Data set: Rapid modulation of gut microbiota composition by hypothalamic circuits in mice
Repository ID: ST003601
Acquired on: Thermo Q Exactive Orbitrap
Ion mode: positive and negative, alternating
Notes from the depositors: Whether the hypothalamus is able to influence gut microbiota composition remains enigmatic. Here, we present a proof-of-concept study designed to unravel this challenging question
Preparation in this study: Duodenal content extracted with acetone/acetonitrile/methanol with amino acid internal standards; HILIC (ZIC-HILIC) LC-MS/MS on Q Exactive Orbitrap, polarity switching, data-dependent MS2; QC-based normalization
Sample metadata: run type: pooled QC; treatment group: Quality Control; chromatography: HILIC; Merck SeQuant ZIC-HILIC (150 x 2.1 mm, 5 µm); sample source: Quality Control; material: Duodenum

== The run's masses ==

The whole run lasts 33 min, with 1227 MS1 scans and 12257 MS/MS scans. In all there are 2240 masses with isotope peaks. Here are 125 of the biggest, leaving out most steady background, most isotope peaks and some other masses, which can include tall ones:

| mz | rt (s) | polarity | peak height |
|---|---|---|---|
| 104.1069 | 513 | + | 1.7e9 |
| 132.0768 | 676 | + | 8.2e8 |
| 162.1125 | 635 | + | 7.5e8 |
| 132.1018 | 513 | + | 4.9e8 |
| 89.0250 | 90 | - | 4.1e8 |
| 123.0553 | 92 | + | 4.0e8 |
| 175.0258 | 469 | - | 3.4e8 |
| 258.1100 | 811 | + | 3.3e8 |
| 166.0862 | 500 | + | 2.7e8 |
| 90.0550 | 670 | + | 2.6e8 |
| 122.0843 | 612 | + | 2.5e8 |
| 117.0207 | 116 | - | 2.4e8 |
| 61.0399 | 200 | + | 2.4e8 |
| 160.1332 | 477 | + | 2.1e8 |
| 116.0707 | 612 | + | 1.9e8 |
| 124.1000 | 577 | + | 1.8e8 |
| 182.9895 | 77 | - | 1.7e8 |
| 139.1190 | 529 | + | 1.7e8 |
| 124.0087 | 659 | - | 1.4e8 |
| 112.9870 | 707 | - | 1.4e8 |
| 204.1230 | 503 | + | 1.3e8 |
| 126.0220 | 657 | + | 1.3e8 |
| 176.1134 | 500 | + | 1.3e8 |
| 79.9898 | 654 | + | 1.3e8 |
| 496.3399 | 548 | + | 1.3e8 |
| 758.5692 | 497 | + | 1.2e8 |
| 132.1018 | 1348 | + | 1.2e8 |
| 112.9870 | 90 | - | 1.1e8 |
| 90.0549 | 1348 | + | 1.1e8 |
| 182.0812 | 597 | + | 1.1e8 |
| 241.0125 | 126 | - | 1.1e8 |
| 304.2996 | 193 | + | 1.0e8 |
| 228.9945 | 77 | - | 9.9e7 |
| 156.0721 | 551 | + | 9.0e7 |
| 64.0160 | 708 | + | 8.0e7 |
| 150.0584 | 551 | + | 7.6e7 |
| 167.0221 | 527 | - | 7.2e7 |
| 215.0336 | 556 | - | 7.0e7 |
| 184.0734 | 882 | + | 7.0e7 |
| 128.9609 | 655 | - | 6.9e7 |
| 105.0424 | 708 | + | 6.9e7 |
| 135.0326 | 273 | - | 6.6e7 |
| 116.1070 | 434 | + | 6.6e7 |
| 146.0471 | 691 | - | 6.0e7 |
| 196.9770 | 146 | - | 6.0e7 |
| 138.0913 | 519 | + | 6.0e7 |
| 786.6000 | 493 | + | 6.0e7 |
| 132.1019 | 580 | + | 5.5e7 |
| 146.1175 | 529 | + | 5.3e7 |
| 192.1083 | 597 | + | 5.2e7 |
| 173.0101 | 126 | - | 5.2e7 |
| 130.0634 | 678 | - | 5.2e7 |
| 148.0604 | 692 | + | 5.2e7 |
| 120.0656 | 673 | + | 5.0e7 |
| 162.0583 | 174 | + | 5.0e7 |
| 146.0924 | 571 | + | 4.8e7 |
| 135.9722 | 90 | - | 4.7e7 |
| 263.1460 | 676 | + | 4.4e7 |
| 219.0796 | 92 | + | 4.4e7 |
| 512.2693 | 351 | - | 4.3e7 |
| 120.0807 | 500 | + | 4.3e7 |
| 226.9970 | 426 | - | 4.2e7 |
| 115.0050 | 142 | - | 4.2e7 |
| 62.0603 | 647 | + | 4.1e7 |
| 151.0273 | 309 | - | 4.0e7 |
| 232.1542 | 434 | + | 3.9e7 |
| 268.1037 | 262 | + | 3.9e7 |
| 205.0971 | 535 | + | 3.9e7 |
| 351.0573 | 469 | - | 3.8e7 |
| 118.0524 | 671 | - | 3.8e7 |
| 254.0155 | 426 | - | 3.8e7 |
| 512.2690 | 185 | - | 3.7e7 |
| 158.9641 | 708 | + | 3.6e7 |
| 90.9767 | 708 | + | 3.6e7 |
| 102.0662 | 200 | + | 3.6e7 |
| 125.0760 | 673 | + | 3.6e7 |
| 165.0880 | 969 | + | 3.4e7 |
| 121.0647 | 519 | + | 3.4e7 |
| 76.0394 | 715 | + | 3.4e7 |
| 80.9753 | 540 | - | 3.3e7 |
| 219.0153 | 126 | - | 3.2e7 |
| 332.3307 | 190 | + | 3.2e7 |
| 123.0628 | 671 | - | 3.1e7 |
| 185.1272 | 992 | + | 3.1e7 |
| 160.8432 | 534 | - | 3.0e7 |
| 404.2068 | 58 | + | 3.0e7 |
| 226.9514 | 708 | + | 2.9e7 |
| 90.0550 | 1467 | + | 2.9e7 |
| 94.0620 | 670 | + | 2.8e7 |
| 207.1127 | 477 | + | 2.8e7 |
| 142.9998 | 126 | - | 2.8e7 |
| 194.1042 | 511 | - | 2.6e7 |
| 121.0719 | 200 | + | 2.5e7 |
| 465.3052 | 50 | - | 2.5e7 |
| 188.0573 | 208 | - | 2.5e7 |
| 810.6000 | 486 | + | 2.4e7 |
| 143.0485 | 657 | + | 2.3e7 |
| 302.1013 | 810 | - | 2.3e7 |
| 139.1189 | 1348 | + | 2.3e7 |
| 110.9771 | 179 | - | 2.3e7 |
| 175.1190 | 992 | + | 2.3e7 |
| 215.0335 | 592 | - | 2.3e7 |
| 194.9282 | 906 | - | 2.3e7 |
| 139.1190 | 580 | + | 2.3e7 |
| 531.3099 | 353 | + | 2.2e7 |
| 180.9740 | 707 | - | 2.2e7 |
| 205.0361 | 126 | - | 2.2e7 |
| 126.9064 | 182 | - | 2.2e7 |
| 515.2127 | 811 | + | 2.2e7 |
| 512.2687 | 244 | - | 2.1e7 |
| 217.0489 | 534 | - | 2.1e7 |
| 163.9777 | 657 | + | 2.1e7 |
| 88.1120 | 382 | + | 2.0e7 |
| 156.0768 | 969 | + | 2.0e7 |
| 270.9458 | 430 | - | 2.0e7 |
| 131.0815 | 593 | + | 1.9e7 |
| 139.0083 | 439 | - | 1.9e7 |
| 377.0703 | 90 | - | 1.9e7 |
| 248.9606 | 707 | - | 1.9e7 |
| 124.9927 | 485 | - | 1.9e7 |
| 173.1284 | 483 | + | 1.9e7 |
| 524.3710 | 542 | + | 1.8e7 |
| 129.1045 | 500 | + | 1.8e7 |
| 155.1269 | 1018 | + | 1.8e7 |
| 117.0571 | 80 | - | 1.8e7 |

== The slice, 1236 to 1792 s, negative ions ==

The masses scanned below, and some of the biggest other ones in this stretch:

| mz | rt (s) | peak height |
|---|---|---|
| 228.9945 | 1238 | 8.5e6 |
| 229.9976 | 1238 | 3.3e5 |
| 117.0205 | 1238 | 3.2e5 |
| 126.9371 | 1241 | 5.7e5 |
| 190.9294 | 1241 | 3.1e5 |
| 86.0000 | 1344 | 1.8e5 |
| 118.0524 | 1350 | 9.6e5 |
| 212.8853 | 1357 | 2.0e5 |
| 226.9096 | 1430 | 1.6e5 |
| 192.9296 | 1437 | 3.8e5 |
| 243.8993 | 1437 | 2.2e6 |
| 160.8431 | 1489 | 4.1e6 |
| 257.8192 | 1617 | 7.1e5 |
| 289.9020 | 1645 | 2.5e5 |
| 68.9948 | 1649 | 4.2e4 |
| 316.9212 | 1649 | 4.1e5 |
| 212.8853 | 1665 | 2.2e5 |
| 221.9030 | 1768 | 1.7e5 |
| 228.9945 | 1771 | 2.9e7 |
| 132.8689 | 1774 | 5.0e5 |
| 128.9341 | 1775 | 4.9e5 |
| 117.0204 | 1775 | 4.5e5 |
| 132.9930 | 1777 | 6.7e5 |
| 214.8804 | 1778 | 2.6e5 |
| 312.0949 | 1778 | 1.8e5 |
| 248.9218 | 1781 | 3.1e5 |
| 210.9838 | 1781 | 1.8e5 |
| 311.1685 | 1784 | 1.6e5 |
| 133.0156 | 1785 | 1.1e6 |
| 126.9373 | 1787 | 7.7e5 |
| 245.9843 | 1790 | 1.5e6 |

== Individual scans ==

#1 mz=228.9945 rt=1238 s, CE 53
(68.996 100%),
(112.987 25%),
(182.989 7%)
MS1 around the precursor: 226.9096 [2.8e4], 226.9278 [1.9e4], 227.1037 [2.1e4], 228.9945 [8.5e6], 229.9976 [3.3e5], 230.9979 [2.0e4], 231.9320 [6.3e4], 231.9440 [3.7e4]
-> Best ion formula, uncertain: C4H3F6O4-.
Peaks: 68.996 = CF3- | 182.989 = C3HF6O2- (CH2O2 lost)

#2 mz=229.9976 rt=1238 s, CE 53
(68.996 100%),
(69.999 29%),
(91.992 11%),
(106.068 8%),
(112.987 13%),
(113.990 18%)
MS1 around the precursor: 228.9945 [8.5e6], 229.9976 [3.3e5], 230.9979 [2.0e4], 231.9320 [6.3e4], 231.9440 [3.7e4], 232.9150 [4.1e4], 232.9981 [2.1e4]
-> Best ion formula, uncertain: C4H3F6O4-. The selected precursor is its M+1 isotope peak.

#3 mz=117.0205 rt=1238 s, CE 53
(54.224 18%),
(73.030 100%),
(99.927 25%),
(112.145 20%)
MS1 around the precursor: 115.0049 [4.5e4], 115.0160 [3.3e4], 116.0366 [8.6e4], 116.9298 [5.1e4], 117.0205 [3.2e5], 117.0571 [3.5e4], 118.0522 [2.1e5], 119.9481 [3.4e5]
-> Best ion formula, uncertain: C5HN4-. This ion alone may not settle the call.

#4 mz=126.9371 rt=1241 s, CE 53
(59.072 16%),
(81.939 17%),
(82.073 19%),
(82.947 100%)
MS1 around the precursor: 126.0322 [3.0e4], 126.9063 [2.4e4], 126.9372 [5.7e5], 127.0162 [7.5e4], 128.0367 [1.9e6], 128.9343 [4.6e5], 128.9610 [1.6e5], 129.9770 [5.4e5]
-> Reads as inorganic or metal-containing ion.

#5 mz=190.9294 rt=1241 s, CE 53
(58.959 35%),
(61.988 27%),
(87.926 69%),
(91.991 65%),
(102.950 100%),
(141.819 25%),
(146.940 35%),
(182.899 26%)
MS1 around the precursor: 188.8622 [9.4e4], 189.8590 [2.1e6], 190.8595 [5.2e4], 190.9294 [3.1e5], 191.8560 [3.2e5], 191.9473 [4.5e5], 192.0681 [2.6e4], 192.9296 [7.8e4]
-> Reads as inorganic or metal-containing ion.

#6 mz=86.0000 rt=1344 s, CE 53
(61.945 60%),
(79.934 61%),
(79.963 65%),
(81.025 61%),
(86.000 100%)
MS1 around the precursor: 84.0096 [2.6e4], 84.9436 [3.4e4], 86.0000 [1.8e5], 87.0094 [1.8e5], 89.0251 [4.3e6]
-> Reads as inorganic or metal-containing ion.

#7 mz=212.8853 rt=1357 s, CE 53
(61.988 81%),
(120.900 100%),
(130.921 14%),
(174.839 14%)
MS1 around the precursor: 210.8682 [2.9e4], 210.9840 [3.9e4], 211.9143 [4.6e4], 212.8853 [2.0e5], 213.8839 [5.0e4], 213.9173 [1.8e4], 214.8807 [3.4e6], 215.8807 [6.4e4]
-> Reads as inorganic or metal-containing ion.

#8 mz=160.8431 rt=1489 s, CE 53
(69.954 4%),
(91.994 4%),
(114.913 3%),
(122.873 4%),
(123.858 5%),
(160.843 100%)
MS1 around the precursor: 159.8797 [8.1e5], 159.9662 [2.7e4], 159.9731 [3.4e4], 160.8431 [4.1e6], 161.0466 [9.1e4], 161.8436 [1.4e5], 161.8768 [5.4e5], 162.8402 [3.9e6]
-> Reads as inorganic or metal-containing ion.

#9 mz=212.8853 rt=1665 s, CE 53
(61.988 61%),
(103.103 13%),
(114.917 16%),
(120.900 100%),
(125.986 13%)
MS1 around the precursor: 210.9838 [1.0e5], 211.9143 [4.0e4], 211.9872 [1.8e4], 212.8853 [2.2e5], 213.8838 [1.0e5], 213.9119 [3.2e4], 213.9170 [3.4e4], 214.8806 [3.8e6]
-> Reads as inorganic or metal-containing ion.

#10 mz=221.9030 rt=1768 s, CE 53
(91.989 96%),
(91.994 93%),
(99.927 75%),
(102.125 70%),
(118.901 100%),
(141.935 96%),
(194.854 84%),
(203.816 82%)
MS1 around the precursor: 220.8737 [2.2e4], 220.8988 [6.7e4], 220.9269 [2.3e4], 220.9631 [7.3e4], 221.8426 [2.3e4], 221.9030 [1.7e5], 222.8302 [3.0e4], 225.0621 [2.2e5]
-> Reads as inorganic or metal-containing ion.

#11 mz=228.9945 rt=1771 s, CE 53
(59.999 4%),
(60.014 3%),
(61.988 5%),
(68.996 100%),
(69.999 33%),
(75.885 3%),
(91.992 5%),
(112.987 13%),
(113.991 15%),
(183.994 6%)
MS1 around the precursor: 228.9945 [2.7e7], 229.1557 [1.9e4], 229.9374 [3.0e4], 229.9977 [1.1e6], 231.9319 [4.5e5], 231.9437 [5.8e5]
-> Best ion formula, uncertain: C4H3F6O4-. This scan alone may not settle the call.
Peaks: 68.996 = CF3-

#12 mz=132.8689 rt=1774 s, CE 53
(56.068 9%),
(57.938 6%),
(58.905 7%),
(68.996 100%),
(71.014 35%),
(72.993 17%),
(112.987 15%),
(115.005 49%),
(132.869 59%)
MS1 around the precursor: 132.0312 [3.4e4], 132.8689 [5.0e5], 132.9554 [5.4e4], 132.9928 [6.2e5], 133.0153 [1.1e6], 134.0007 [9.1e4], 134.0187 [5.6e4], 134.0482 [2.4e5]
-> Unassigned. The spectrum may be mixed.

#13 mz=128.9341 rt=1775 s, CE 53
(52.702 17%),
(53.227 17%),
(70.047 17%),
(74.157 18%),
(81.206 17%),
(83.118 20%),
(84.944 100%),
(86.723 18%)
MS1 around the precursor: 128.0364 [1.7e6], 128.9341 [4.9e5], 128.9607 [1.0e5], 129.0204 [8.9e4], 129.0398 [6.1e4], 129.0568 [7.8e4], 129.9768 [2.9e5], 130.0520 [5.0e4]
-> Reads as inorganic or metal-containing ion. This scan alone may not settle the call.

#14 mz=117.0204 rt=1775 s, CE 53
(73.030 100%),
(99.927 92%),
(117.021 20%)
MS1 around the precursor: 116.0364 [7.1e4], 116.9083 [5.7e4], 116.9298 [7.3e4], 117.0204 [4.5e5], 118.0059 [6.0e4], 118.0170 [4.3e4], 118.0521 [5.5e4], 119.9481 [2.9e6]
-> Reads as inorganic or metal-containing ion. This scan alone may not settle the call.

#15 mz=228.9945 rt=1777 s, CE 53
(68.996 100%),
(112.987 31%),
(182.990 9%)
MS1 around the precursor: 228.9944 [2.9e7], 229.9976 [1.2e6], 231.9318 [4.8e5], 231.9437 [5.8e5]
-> Best ion formula, uncertain: C4H3F6O4-.
Peaks: 68.996 = CF3- | 182.990 = C3HF6O2- (CH2O2 lost)

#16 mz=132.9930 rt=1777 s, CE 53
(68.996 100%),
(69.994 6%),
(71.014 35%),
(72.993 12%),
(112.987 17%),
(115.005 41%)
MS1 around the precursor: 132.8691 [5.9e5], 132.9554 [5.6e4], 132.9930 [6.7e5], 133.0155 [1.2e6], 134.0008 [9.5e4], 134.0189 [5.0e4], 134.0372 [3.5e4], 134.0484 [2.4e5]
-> No annotation. The spectrum may be mixed.

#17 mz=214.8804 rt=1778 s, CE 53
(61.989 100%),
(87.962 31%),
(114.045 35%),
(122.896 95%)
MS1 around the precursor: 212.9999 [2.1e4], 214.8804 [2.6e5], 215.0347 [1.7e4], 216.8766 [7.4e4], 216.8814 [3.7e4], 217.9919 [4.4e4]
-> Reads as inorganic or metal-containing ion. This scan alone may not settle the call.

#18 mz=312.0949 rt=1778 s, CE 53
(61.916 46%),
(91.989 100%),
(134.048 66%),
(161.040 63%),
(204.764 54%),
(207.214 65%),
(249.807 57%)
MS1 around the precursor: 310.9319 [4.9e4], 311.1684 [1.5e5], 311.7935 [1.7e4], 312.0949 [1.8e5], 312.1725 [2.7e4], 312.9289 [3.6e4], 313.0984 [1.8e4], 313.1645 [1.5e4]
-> Best ion formula, uncertain: C11H14N5O6-. This scan alone may not settle the call. Much of the strong signal is not assigned to this ion.

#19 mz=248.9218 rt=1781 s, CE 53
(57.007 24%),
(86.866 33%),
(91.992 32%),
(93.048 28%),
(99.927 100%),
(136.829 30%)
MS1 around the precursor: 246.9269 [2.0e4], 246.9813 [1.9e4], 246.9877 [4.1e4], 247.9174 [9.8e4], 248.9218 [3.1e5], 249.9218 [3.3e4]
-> Reads as inorganic or metal-containing ion. This scan alone may not settle the call.

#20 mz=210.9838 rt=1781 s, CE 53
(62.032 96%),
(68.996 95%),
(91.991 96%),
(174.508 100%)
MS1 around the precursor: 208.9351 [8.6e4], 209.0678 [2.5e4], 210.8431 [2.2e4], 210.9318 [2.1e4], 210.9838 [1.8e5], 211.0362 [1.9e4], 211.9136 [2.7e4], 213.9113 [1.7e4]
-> Best ion formula, uncertain: C4HF6O3-. This ion alone may not settle the call. Much of the strong signal is not assigned to this ion.

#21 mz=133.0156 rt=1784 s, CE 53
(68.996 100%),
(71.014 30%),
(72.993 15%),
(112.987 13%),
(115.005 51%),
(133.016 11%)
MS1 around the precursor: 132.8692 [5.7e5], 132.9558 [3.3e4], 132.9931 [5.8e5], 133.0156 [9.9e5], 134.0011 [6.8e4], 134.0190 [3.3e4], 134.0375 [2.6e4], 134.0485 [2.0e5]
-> Best ion formula, uncertain: C5HN4O-. This scan alone may not settle the call. Much of the strong signal is not assigned to this ion. The spectrum may be mixed.

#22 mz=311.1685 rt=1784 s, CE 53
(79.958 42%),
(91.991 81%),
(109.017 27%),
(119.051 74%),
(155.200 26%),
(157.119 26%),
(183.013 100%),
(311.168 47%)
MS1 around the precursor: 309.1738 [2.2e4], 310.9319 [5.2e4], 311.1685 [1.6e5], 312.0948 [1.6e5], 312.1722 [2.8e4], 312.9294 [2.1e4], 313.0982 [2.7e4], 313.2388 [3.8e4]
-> Composition C17H27O3S-; not identified further. This scan alone may not settle the call.

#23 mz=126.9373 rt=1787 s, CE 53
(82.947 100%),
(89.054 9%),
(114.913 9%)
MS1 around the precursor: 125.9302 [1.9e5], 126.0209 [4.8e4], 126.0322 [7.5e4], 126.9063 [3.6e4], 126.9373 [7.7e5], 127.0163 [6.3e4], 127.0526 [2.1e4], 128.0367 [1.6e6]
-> Reads as inorganic or metal-containing ion. This scan alone may not settle the call.

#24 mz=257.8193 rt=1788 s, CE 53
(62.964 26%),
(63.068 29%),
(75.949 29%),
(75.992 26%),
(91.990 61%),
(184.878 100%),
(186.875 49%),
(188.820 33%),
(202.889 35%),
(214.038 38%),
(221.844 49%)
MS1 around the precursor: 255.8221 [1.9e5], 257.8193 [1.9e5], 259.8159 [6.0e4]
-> Reads as inorganic or metal-containing ion.

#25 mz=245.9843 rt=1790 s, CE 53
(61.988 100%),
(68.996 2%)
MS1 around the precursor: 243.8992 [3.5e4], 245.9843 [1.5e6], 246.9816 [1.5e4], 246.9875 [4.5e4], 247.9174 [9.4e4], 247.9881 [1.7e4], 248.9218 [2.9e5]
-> Tentative formulas, best first: C4H9NO7PS- 0.22.

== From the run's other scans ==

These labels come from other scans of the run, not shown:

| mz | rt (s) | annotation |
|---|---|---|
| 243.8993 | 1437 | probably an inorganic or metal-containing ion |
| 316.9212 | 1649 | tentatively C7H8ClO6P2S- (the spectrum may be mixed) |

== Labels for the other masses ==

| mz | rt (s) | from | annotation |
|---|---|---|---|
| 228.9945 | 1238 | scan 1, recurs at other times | tentatively C4H3F6O4- (perhaps background, or a peak's tail) |
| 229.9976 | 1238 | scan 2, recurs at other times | perhaps an isotope peak of C4H3F6O4- (perhaps background, or a peak's tail) |
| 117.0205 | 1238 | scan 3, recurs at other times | tentatively C5HN4- (perhaps background, or a peak's tail) |
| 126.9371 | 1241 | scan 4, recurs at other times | probably an inorganic or metal-containing ion (perhaps background, or a peak's tail) |
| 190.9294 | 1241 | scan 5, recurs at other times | probably an inorganic or metal-containing ion (perhaps background, or a peak's tail) |
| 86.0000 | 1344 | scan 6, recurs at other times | probably an inorganic or metal-containing ion (perhaps background, or a peak's tail) |
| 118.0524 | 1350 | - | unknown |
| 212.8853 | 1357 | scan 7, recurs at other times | probably an inorganic or metal-containing ion (perhaps background, or a peak's tail) |
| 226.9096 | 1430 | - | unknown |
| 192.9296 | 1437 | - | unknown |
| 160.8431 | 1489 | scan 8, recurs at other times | probably an inorganic or metal-containing ion (perhaps background, or a peak's tail) |
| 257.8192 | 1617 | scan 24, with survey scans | probably an isotope peak of 255.8221 |
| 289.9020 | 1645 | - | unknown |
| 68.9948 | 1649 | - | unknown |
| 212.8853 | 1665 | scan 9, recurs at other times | probably an inorganic or metal-containing ion (perhaps background, or a peak's tail) |
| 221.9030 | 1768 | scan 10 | probably an inorganic or metal-containing ion |
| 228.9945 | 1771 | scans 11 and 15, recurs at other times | tentatively C4H3F6O4- (perhaps background, or a peak's tail) |
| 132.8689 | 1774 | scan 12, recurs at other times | unknown (perhaps background, or a peak's tail) |
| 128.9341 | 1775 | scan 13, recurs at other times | probably an inorganic or metal-containing ion (perhaps background, or a peak's tail) |
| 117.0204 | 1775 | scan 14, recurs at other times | probably an inorganic or metal-containing ion (perhaps background, or a peak's tail) |
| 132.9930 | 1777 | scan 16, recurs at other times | unknown (perhaps background, or a peak's tail) |
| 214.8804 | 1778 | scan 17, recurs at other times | probably an inorganic or metal-containing ion (perhaps background, or a peak's tail) |
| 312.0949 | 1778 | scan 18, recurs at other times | tentatively C11H14N5O6- (the spectrum may be mixed) (perhaps background, or a peak's tail) |
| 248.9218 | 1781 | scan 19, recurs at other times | probably an inorganic or metal-containing ion (perhaps background, or a peak's tail) |
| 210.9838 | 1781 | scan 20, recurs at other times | tentatively C4HF6O3- (the spectrum may be mixed) (perhaps background, or a peak's tail) |
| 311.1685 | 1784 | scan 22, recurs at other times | probably C17H27O3S- (perhaps background, or a peak's tail) |
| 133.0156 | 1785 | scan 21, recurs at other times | tentatively C5HN4O- (the spectrum may be mixed) (perhaps background, or a peak's tail) |
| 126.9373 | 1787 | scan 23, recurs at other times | probably an inorganic or metal-containing ion (perhaps background, or a peak's tail) |
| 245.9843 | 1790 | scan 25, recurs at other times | unknown (perhaps background, or a peak's tail) |